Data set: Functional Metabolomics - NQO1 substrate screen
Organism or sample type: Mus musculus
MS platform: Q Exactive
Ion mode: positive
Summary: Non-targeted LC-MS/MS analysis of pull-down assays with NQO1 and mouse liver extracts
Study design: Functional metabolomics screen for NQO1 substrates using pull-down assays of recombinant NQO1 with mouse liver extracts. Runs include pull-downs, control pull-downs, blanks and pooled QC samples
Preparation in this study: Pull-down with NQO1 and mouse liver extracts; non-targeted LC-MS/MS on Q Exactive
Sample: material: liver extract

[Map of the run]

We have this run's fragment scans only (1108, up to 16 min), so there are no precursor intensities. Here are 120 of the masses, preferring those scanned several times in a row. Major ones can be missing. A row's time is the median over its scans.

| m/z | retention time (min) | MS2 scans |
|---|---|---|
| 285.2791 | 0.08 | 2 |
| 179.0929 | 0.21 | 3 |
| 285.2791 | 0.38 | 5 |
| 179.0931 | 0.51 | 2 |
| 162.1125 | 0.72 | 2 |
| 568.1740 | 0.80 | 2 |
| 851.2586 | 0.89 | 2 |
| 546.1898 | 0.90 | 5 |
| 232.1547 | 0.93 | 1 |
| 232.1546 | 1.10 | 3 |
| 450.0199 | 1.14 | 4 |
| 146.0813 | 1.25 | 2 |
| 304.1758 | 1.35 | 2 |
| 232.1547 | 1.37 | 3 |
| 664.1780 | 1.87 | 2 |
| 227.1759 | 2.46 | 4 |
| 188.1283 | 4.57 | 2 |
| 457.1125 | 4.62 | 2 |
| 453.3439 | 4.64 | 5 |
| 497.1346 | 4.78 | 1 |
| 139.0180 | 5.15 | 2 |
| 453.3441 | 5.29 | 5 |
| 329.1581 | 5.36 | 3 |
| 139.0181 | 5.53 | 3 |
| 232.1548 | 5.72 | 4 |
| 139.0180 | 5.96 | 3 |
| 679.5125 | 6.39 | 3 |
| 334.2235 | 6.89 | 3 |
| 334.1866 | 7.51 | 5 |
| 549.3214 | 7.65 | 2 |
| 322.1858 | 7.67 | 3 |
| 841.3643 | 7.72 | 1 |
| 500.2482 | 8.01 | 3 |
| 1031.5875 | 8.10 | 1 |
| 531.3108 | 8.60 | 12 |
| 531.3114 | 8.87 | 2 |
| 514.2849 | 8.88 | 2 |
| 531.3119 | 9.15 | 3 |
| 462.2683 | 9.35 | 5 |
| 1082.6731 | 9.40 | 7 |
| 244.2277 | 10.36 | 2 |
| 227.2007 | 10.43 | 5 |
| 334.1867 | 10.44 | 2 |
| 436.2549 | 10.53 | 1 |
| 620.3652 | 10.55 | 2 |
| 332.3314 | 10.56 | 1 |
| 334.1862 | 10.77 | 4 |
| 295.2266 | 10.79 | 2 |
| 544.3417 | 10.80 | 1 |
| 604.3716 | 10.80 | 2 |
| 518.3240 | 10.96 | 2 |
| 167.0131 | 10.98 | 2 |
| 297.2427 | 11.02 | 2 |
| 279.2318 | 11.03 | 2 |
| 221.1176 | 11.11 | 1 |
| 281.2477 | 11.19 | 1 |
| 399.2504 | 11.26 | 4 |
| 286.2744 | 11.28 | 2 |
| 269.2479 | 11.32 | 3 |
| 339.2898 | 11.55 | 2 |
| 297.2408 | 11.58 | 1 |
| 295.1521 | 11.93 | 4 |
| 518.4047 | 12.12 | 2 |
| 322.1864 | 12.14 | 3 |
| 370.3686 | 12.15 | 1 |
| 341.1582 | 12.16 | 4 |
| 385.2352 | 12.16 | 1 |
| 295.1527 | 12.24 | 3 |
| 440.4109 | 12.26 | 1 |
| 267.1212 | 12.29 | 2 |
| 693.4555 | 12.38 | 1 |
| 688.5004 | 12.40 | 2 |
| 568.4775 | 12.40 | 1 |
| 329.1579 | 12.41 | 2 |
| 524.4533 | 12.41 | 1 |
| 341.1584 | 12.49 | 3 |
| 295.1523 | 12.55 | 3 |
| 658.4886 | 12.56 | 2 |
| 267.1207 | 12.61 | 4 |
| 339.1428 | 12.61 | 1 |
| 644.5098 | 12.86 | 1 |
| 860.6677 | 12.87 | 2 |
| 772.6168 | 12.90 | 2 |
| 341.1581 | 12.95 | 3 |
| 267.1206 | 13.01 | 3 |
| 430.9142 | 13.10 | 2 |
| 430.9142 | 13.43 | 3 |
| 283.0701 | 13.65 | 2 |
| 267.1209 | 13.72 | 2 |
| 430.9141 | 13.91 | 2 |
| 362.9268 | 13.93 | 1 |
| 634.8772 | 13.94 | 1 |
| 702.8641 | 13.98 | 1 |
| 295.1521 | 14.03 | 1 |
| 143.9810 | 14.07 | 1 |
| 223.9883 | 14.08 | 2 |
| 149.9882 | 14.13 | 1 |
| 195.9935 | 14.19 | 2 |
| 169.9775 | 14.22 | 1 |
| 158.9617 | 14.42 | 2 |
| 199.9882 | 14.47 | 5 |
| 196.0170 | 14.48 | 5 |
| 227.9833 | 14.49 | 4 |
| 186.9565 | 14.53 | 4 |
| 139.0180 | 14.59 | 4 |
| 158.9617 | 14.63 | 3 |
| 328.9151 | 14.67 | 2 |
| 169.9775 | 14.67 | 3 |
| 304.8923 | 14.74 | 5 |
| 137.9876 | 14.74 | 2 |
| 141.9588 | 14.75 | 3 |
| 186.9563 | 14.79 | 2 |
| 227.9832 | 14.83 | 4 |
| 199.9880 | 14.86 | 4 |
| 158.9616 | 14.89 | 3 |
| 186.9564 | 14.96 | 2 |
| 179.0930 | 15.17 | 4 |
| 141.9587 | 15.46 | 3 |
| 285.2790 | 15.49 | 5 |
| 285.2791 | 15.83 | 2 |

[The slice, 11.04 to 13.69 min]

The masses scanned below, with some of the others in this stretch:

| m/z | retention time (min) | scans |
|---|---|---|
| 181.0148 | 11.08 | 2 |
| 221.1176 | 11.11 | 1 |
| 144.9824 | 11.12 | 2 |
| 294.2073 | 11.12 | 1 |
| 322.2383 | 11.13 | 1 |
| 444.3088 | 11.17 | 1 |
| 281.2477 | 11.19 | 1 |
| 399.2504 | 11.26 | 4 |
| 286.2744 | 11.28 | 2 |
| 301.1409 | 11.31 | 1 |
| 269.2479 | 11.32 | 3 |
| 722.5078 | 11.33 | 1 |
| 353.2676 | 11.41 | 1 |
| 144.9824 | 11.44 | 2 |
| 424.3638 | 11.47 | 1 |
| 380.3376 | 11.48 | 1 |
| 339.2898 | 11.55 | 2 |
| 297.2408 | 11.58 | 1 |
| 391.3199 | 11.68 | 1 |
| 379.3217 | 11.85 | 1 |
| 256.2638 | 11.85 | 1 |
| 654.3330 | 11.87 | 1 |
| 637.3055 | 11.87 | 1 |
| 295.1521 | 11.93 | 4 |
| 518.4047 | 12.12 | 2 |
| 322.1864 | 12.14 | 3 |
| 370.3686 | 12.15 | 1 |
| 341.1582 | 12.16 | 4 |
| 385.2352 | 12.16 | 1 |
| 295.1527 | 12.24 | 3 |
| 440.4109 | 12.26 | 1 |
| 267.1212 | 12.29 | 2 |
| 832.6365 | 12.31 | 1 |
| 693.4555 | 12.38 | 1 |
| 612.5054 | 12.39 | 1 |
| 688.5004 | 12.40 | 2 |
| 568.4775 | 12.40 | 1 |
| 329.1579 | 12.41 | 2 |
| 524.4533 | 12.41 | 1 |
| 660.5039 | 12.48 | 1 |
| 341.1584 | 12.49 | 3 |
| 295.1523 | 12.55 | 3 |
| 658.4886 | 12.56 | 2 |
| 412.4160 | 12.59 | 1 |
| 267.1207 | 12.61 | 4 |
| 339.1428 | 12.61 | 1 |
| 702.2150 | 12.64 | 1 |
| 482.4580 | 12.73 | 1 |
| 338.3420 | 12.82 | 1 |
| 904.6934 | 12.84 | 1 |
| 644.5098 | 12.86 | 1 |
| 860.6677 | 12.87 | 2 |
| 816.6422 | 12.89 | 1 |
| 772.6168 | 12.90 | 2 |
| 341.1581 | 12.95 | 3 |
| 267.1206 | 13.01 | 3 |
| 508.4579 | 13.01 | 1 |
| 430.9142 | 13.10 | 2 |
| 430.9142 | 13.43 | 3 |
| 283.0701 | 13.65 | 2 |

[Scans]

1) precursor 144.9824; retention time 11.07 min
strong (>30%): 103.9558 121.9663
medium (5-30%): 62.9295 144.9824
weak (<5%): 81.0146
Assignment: Likely inorganic or metal-containing ion. (p = 0.80)

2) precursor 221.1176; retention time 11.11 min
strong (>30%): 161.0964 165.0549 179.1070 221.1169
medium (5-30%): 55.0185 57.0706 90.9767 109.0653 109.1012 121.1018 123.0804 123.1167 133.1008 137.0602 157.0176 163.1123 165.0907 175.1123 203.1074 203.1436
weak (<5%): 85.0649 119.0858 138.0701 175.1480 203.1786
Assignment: Ion formula C13H17O3+; adduct and structure open. (p = 1.00).
Assigned peaks: 55.0185 C3H3O+ | 57.0706 C4H9+ | 109.0653 C7H9O+ | 109.1012 C8H13+ | 119.0858 C9H11+ | 121.1018 C9H13+ | 123.0804 C8H11O+ | 123.1167 C9H15+ | 133.1008 C10H13+ | 137.0602 C8H9O2+ | 161.0964 C11H13O+ | 163.1123 C11H15O+ | 165.0549 C9H9O3+ | 165.0907 C10H13O2+ | 175.1123 C12H15O+ | 179.1070 C11H15O2+ | 203.1074 C13H15O2+ | 221.1169 C13H17O3+ precursor

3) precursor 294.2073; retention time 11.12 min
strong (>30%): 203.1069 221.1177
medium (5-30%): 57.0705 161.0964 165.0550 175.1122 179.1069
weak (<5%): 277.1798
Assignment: Ion formula C17H28NO3+; adduct and structure open. (p = 1.00). Class: Benzene and substituted derivatives.
Assigned peaks: 57.0705 C4H9+ | 161.0964 C11H13O+ | 165.0550 C9H9O3+ | 175.1122 C12H15O+ | 179.1069 C11H15O2+ | 221.1177 C13H17O3+

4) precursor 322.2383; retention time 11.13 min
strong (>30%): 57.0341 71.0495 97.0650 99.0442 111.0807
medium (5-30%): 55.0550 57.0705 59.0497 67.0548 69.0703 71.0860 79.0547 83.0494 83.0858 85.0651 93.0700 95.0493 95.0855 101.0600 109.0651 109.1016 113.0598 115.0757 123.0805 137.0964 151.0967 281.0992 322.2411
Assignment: Ion formula C19H32NO3+; adduct and structure open. (p = 0.95).
Assigned peaks: 55.0550 C4H7+ | 57.0341 C3H5O+ | 57.0705 C4H9+ | 59.0497 C3H7O+ | 67.0548 C5H7+ | 69.0703 C5H9+ | 71.0495 C4H7O+ | 71.0860 C5H11+ | 79.0547 C6H7+ | 83.0494 C5H7O+ | 83.0858 C6H11+ | 85.0651 C5H9O+ | 93.0700 C7H9+ | 95.0493 C6H7O+ | 95.0855 C7H11+ | 97.0650 C6H9O+ | 99.0442 C5H7O2+ | 101.0600 C5H9O2+ | 109.0651 C7H9O+ | 109.1016 C8H13+ | 111.0807 C7H11O+ | 113.0598 C6H9O2+ | 115.0757 C6H11O2+ | 123.0805 C8H11O+ | 137.0964 C9H13O+ | 322.2411 C19H32NO3+ precursor

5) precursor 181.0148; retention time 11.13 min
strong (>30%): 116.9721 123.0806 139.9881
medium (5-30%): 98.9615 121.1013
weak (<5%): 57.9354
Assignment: Likely inorganic or metal-containing ion. (p = 0.80)

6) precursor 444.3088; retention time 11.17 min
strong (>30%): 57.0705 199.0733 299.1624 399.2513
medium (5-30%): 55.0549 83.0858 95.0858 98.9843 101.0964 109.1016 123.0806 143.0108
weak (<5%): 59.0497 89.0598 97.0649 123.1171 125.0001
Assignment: Likely formula C20H43O7P ([M+NH4]+, ion C20H47NO7P+). (p = 0.81).
Assigned peaks: 55.0549 C4H7+ | 57.0705 C4H9+ | 59.0497 C3H7O+ | 83.0858 C6H11+ | 95.0858 C7H11+ | 98.9843 H4O4P+ | 101.0964 C6H13O+ | 109.1016 C8H13+ | 123.0806 C8H11O+ | 125.0001 C2H6O4P+ | 143.0108 C2H8O5P+ | 199.0733 C6H16O5P+ | 299.1624 C12H28O6P+ | 399.2513 C18H40O7P+
Structure candidates for C20H43O7P [M+NH4]+, most likely first: CCCCCCOCCOP(=O)(OCCOCCCC)OCCOCCCC (in silico), p=0.10 | something else, p=0.90

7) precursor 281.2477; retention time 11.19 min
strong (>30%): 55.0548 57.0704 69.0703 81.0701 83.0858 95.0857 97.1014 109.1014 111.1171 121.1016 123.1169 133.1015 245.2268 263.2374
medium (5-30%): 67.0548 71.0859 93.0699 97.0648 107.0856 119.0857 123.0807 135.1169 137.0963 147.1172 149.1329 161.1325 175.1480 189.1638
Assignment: Ion formula C18H33O2+; adduct and structure open. (p = 1.00). Class: Fatty Acyls.
Assigned peaks: 55.0548 C4H7+ | 57.0704 C4H9+ | 67.0548 C5H7+ | 69.0703 C5H9+ | 71.0859 C5H11+ | 81.0701 C6H9+ | 83.0858 C6H11+ | 93.0699 C7H9+ | 95.0857 C7H11+ | 97.0648 C6H9O+ | 97.1014 C7H13+ | 107.0856 C8H11+ | 109.1014 C8H13+ | 111.1171 C8H15+ | 119.0857 C9H11+ | 121.1016 C9H13+ | 123.0807 C8H11O+ | 123.1169 C9H15+ | 133.1015 C10H13+ | 135.1169 C10H15+ | 137.0963 C9H13O+ | 147.1172 C11H15+ | 149.1329 C11H17+ | 245.2268 C18H29+ | 263.2374 C18H31O+

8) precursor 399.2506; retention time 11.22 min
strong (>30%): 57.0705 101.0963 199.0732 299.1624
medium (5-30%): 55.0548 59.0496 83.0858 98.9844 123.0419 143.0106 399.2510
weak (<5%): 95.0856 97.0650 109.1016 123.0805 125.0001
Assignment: Ion formula C18H40O7P+; adduct and structure open. (p = 1.00). Class: Organic phosphoric acids and derivatives.
Assigned peaks: 55.0548 C4H7+ | 57.0705 C4H9+ | 59.0496 C3H7O+ | 83.0858 C6H11+ | 98.9844 H4O4P+ | 101.0963 C6H13O+ | 125.0001 C2H6O4P+ | 143.0106 C2H8O5P+ | 199.0732 C6H16O5P+ | 299.1624 C12H28O6P+ | 399.2510 C18H40O7P+ precursor

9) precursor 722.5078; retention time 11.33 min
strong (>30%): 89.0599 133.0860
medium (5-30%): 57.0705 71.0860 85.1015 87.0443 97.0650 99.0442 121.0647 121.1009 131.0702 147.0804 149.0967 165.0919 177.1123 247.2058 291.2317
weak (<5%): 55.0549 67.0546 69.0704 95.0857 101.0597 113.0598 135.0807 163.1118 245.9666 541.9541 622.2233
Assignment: Tentatively CCCCCCCCCc1ccc(OCCOCCOCCOCCOCCOCCOCCOCCOCCOCCOCCO)cc1 or a related isomer (C37H68O12, [M+NH4]+). (p = 0.52). Class: Phenol ethers.
Assigned peaks: 55.0549 C4H7+ | 57.0705 C4H9+ | 67.0546 C5H7+ | 71.0860 C5H11+ | 85.1015 C6H13+ | 87.0443 C4H7O2+ | 89.0599 C4H9O2+ | 95.0857 C7H11+ | 97.0650 C6H9O+ | 99.0442 C5H7O2+ | 121.0647 C8H9O+ | 121.1009 C9H13+ | 131.0702 C6H11O3+ | 133.0860 C6H13O3+ | 135.0807 C9H11O+ | 147.0804 C10H11O+ | 149.0967 C10H13O+ | 165.0919 C10H13O2+ | 177.1123 C8H17O4+ | 247.2058 C17H27O+ | 291.2317 C19H31O2+
Structure candidates for C37H68O12 [M+NH4]+, most likely first: CCCCCCCCCc1ccc(OCCOCCOCCOCCOCCOCCOCCOCCOCCOCCOCCO)cc1, p=0.37 | CCCCCCC(C)(C)c1ccc(OCCOCCOCCOCCOCCOCCOCCOCCOCCOCCOCCO)cc1, p=0.11 | CCC(C)CCC(CC)c1ccc(OCCOCCOCCOCCOCCOCCOCCOCCOCCOCCOCCO)cc1, p=0.06 | something else, p=0.46

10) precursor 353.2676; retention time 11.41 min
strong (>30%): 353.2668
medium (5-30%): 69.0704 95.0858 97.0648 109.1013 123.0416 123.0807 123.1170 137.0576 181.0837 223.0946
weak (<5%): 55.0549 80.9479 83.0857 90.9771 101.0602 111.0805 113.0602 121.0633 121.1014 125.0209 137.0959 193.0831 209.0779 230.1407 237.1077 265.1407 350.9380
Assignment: Best ion formula, uncertain: C19H38NaO4+. This ion alone may not settle the call. (p = 0.52).
Assigned peaks: 55.0549 C4H7+ | 69.0704 C5H9+ | 83.0857 C6H11+ | 95.0858 C7H11+ | 97.0648 C6H9O+ | 101.0602 C5H9O2+ | 109.1013 C8H13+ | 111.0805 C7H11O+ | 113.0602 C6H9O2+ | 121.0633 C6H10NaO+ | 121.1014 C9H13+ | 123.0416 C5H8NaO2+ | 123.0807 C8H11O+ | 123.1170 C9H15+ | 125.0209 C4H6NaO3+ | 137.0576 C6H10NaO2+ | 137.0959 C9H13O+ | 181.0837 C8H14NaO3+ | 353.2668 C19H38NaO4+ precursor

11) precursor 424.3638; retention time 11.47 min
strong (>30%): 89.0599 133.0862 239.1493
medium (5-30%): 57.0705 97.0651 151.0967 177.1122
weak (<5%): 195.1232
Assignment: [M+NH4]+ of C22H46O6; probably Laureth-5, CCCCCCCCCCCCOCCOCCOCCOCCOCCO or a near isomer. (p = 0.77). Class: Organooxygen compounds.
Assigned peaks: 57.0705 C4H9+ | 97.0651 C6H9O+ | 151.0967 C6H15O4+ | 195.1232 C8H19O5+ | 239.1493 C10H23O6+
Structure candidates for C22H46O6 [M+NH4]+, most likely first: Laureth-5, CCCCCCCCCCCCOCCOCCOCCOCCOCCO, p=0.48 | CCCCCCCCCCC(C)OCCOCCOCCOCCOCCO, p=0.17 | CCCCCCCCCC(CC)OCCOCCOCCOCCOCCO, p=0.09 | CCCCCCCC(CCCC)OCCOCCOCCOCCOCCO, p=0.04 | something else, p=0.22

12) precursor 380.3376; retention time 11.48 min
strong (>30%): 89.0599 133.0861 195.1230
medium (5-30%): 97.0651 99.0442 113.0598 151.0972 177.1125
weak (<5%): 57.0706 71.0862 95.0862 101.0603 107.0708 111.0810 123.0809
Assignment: Tentatively 3,6,9,12-Tetraoxatetracosan-1-ol, CCCCCCCCCCCCOCCOCCOCCOCCO or a related isomer (C20H42O5, [M+NH4]+). (p = 0.67). Class: Organooxygen compounds.
Assigned peaks: 57.0706 C4H9+ | 71.0862 C5H11+ | 97.0651 C6H9O+ | 99.0442 C5H7O2+ | 107.0708 C4H11O3+ | 111.0810 C7H11O+ | 113.0598 C6H9O2+ | 151.0972 C6H15O4+ | 195.1230 C8H19O5+

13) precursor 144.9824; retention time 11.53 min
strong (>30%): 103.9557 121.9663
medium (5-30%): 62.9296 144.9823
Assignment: Likely inorganic or metal-containing ion. (p = 0.80)

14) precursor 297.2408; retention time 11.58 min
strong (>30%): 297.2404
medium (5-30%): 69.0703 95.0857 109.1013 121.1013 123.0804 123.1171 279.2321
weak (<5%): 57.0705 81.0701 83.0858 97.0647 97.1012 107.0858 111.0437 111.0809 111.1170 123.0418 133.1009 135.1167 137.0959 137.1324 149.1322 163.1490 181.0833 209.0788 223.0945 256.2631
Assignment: Tentatively 2-(2-dodecoxyethoxy)ethanol, CCCCCCCCCCCCOCCOCCO or a related isomer (C16H34O3, [M+Na]+). (p = 0.70). Class: Organooxygen compounds. This ion alone may not settle the call.
Assigned peaks: 57.0705 C4H9+ | 69.0703 C5H9+ | 81.0701 C6H9+ | 83.0858 C6H11+ | 95.0857 C7H11+ | 97.0647 C6H9O+ | 97.1012 C7H13+ | 107.0858 C8H11+ | 109.1013 C8H13+ | 111.0809 C7H11O+ | 111.1170 C8H15+ | 121.1013 C9H13+ | 123.1171 C9H15+ | 135.1167 C10H15+ | 137.1324 C10H17+ | 149.1322 C11H17+ | 163.1490 C12H19+ | 297.2404 C16H34NaO3+ precursor

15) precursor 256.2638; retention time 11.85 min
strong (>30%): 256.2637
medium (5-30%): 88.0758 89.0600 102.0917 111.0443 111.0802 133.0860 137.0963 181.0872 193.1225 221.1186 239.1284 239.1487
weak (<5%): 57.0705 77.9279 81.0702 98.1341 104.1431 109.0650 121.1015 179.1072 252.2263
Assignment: Ion formula C16H34NO+; adduct and structure open. This scan alone may not settle the call.

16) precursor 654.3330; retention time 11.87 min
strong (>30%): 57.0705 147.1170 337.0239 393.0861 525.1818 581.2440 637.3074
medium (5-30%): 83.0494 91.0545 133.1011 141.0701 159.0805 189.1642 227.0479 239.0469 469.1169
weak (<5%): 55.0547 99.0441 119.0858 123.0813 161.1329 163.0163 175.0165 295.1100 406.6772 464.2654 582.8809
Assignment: Likely formula C33H50O8P2 ([M+NH4]+, ion C33H54NO8P2+). (p = 0.70).
Assigned peaks: 57.0705 C4H9+ | 83.0494 C5H7O+ | 91.0545 C7H7+ | 99.0441 C5H7O2+ | 133.1011 C10H13+ | 141.0701 C11H9+ | 147.1170 C11H15+ | 159.0805 C11H11O+ | 161.1329 C12H17+ | 163.0163 C5H8O4P+ | 175.0165 C6H8O4P+ | 189.1642 C14H21+ | 227.0479 C10H12O4P+ | 239.0469 C11H12O4P+ | 295.1100 C15H20O4P+ | 337.0239 C11H15O8P2+ | 393.0861 C15H23O8P2+ | 469.1169 C21H27O8P2+ | 525.1818 C25H35O8P2+ | 581.2440 C29H43O8P2+ | 637.3074 C33H51O8P2+
Structure candidates for C33H50O8P2 [M+NH4]+, most likely first: CC(C)(C)c1ccc(OP2(=O)OCC3(CO2)COP(=O)(Oc2ccc(C(C)(C)C)cc2C(C)(C)C)OC3)c(C(C)(C)C)c1, p=0.51 | something else, p=0.49

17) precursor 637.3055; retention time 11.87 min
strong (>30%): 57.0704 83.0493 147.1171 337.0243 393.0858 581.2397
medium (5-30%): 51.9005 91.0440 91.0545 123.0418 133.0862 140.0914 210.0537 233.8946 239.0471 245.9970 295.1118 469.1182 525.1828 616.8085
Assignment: Comes out with scan 16, and the two masses fit one molecule, C33H50O8P2, as [M+NH4]+ there and [M+H]+ here. So this ion is probably C33H51O8P2+.
Assigned peaks: 57.0704 C4H9+ | 83.0493 C5H7O+ | 91.0545 C7H7+ | 147.1171 C11H15+ | 239.0471 C11H12O4P+ | 295.1118 C22H15O+ | 337.0243 C11H15O8P2+ | 393.0858 C15H23O8P2+ | 469.1182 C21H27O8P2+ | 525.1828 C25H35O8P2+

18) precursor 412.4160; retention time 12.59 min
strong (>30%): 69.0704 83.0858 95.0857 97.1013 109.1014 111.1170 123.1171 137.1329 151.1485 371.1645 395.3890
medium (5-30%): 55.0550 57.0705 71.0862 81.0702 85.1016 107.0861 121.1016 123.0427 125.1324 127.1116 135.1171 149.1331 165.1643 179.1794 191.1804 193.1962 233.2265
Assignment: Likely formula C26H50O2 ([M+NH4]+, ion C26H54NO2+). (p = 0.94).
Assigned peaks: 55.0550 C4H7+ | 57.0705 C4H9+ | 69.0704 C5H9+ | 71.0862 C5H11+ | 81.0702 C6H9+ | 83.0858 C6H11+ | 85.1016 C6H13+ | 95.0857 C7H11+ | 97.1013 C7H13+ | 107.0861 C8H11+ | 109.1014 C8H13+ | 111.1170 C8H15+ | 121.1016 C9H13+ | 123.1171 C9H15+ | 125.1324 C9H17+ | 127.1116 C8H15O+ | 135.1171 C10H15+ | 137.1329 C10H17+ | 149.1331 C11H17+ | 151.1485 C11H19+ | 165.1643 C12H21+ | 179.1794 C13H23+ | 191.1804 C14H23+ | 193.1962 C14H25+ | 395.3890 C26H51O2+

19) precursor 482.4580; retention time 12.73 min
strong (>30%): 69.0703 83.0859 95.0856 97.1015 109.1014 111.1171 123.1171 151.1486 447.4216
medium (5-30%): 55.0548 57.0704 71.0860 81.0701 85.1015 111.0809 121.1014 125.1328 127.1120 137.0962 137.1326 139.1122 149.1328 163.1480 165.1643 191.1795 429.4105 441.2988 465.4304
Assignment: Ion formula C30H60NO3+; adduct and structure open. (p = 0.99).
Assigned peaks: 55.0548 C4H7+ | 57.0704 C4H9+ | 69.0703 C5H9+ | 71.0860 C5H11+ | 81.0701 C6H9+ | 83.0859 C6H11+ | 85.1015 C6H13+ | 95.0856 C7H11+ | 97.1015 C7H13+ | 109.1014 C8H13+ | 111.0809 C7H11O+ | 111.1171 C8H15+ | 121.1014 C9H13+ | 123.1171 C9H15+ | 125.1328 C9H17+ | 127.1120 C8H15O+ | 137.0962 C9H13O+ | 137.1326 C10H17+ | 139.1122 C9H15O+ | 149.1328 C11H17+ | 151.1486 C11H19+ | 163.1480 C12H19+ | 165.1643 C12H21+ | 191.1795 C14H23+ | 429.4105 C30H53O+ | 447.4216 C30H55O2+ | 465.4304 C30H57O3+

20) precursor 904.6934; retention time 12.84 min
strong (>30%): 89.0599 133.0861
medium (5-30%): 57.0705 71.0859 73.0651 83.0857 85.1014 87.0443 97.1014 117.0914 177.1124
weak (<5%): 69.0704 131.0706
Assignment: Likely formula C46H94O15 ([M+NH4]+, ion C46H98NO15+). (p = 0.94). Class: Organooxygen compounds.
Assigned peaks: 57.0705 C4H9+ | 71.0859 C5H11+ | 73.0651 C4H9O+ | 83.0857 C6H11+ | 85.1014 C6H13+ | 87.0443 C4H7O2+ | 89.0599 C4H9O2+ | 97.1014 C7H13+ | 117.0914 C6H13O2+ | 133.0861 C6H13O3+ | 177.1124 C8H17O4+
Structure candidates for C46H94O15 [M+NH4]+, most likely first: CCCCCCCCCCCCCCCCCCOCCOCCOCCOCCOCCOCCOCCOCCOCCOCCOCCOCCOCCOCCO, p=0.49 | something else, p=0.51

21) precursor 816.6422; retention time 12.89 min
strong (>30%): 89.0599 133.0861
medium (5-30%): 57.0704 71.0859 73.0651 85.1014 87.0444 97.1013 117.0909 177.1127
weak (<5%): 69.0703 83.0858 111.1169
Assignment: Likely formula C42H86O13 ([M+NH4]+, ion C42H90NO13+). (p = 0.98). Class: Organooxygen compounds.
Assigned peaks: 57.0704 C4H9+ | 71.0859 C5H11+ | 73.0651 C4H9O+ | 83.0858 C6H11+ | 85.1014 C6H13+ | 87.0444 C4H7O2+ | 89.0599 C4H9O2+ | 97.1013 C7H13+ | 111.1169 C8H15+ | 117.0909 C6H13O2+ | 133.0861 C6H13O3+ | 177.1127 C8H17O4+
Structure candidates for C42H86O13 [M+NH4]+, most likely first: CCCCCCCCCCCCCCCCCCOCCOCCOCCOCCOCCOCCOCCOCCOCCOCCOCCOCCO, p=0.49 | something else, p=0.51

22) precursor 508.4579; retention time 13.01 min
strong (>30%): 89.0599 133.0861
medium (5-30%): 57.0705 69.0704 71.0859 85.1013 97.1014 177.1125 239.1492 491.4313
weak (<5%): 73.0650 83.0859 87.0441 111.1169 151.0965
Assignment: Likely formula C28H58O6 ([M+NH4]+, ion C28H62NO6+). (p = 0.92). Class: Organooxygen compounds.
Assigned peaks: 57.0705 C4H9+ | 69.0704 C5H9+ | 71.0859 C5H11+ | 85.1013 C6H13+ | 97.1014 C7H13+ | 239.1492 C10H23O6+ | 491.4313 C28H59O6+
Structure candidates for C28H58O6 [M+NH4]+, most likely first: 2-[2-[2-[2-(2-octadecoxyethoxy)ethoxy]ethoxy]ethoxy]ethanol, CCCCCCCCCCCCCCCCCCOCCOCCOCCOCCOCCO, p=0.49 | something else, p=0.51

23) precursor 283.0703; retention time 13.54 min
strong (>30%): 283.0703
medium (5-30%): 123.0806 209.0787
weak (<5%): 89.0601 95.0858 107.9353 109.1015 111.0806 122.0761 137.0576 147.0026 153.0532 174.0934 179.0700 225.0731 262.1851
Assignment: Best formula C12H14ClF3O2 as [M+H]+; not identified further.
Assigned peaks: 95.0858 C7H11+ | 109.1015 C8H13+ | 111.0806 C7H11O+ | 123.0806 C8H11O+ | 137.0576 C6H8F3+ | 147.0026 C3H6ClF2O2+ | 153.0532 C6H8F3O+ | 209.0787 C9H12F3O2+ | 283.0703 C12H15ClF3O2+ precursor

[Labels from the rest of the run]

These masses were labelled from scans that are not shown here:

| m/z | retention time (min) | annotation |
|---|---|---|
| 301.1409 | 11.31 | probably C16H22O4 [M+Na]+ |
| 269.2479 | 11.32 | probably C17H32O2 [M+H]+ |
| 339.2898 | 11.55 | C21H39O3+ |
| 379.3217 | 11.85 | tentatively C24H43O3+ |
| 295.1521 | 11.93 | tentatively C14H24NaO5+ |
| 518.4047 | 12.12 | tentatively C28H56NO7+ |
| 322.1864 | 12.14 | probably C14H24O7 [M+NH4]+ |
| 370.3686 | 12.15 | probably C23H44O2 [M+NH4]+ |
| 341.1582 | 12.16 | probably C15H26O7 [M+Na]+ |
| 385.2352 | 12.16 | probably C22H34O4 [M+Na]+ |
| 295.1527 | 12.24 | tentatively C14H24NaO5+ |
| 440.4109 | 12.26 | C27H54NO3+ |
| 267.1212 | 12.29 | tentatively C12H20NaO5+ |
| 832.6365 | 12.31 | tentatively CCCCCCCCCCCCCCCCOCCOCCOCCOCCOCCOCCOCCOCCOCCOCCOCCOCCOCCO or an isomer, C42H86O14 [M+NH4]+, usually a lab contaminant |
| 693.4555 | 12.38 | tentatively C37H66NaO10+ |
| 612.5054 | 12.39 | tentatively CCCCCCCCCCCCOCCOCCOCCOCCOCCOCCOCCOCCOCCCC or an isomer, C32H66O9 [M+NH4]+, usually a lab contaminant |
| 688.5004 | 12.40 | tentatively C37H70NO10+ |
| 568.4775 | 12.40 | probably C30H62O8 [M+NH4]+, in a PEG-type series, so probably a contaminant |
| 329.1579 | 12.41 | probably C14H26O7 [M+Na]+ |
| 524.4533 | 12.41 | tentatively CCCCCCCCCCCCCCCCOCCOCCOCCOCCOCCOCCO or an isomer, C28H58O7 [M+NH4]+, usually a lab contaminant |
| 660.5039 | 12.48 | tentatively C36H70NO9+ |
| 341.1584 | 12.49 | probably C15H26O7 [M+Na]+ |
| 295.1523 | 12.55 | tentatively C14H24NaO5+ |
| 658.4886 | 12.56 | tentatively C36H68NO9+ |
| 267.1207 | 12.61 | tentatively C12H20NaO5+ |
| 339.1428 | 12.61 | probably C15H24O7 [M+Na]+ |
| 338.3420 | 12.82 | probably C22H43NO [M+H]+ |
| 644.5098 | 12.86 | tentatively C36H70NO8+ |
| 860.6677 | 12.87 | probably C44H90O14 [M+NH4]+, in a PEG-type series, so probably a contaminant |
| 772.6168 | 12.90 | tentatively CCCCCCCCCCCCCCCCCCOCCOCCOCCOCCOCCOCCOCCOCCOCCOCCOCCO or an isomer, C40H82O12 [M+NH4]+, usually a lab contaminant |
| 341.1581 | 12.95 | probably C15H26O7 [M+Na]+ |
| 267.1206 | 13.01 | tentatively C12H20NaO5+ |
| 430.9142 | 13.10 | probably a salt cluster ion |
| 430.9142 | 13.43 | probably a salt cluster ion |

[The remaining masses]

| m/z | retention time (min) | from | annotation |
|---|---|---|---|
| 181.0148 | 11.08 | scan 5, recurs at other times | probably an inorganic or metal-containing ion (perhaps background, or a peak's tail) |
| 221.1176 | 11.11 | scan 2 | C13H17O3+ |
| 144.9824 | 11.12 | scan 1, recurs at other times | probably an inorganic or metal-containing ion (perhaps background, or a peak's tail) |
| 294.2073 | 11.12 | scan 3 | C17H28NO3+ |
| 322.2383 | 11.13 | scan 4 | C19H32NO3+ |
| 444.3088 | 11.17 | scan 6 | probably C20H43O7P [M+NH4]+ |
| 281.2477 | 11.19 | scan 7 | C18H33O2+ |
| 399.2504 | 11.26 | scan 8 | C18H40O7P+ |
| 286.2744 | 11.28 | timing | probably [M+NH4]+ of the molecule that gives 269.2479 (C17H32O2) |
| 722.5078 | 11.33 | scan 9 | tentatively CCCCCCCCCc1ccc(OCCOCCOCCOCCOCCOCCOCCOCCOCCOCCOCCO)cc1 or an isomer, C37H68O12 [M+NH4]+, usually a lab contaminant |
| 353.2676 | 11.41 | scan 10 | tentatively C19H38NaO4+ |
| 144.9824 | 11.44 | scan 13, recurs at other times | probably an inorganic or metal-containing ion (perhaps background, or a peak's tail) |
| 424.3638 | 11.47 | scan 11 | likely Laureth-5 or an isomer, C22H46O6 [M+NH4]+, usually a lab contaminant |
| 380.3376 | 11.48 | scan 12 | tentatively 3,6,9,12-Tetraoxatetracosan-1-ol or an isomer, C20H42O5 [M+NH4]+, usually a lab contaminant |
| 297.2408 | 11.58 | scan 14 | tentatively 2-(2-dodecoxyethoxy)ethanol or an isomer, C16H34O3 [M+Na]+, usually a lab contaminant |
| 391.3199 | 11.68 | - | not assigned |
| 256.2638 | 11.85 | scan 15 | probably C16H34NO+ |
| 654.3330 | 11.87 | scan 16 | probably C33H50O8P2 [M+NH4]+ |
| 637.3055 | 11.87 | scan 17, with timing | probably [M+H]+ of the molecule that gives 654.3330 (C33H50O8P2) |
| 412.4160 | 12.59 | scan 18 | probably C26H50O2 [M+NH4]+ |
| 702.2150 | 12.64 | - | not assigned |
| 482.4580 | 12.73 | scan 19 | C30H60NO3+ |
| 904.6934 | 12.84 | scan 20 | probably C46H94O15 [M+NH4]+, in a PEG-type series, so probably a contaminant |
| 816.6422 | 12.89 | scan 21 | probably C42H86O13 [M+NH4]+, in a PEG-type series, so probably a contaminant |
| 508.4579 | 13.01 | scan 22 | probably C28H58O6 [M+NH4]+, in a PEG-type series, so probably a contaminant |
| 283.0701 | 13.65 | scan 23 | probably C12H14ClF3O2 [M+H]+ |

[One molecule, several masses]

- At 11.32 min, 2 masses probably come from one molecule, C17H32O2: 269.2479 [M+H]+ and 286.2744 [M+NH4]+.
- At 11.87 min, 2 masses probably come from one molecule, C33H50O8P2: 654.3330 [M+NH4]+ and 637.3055 [M+H]+.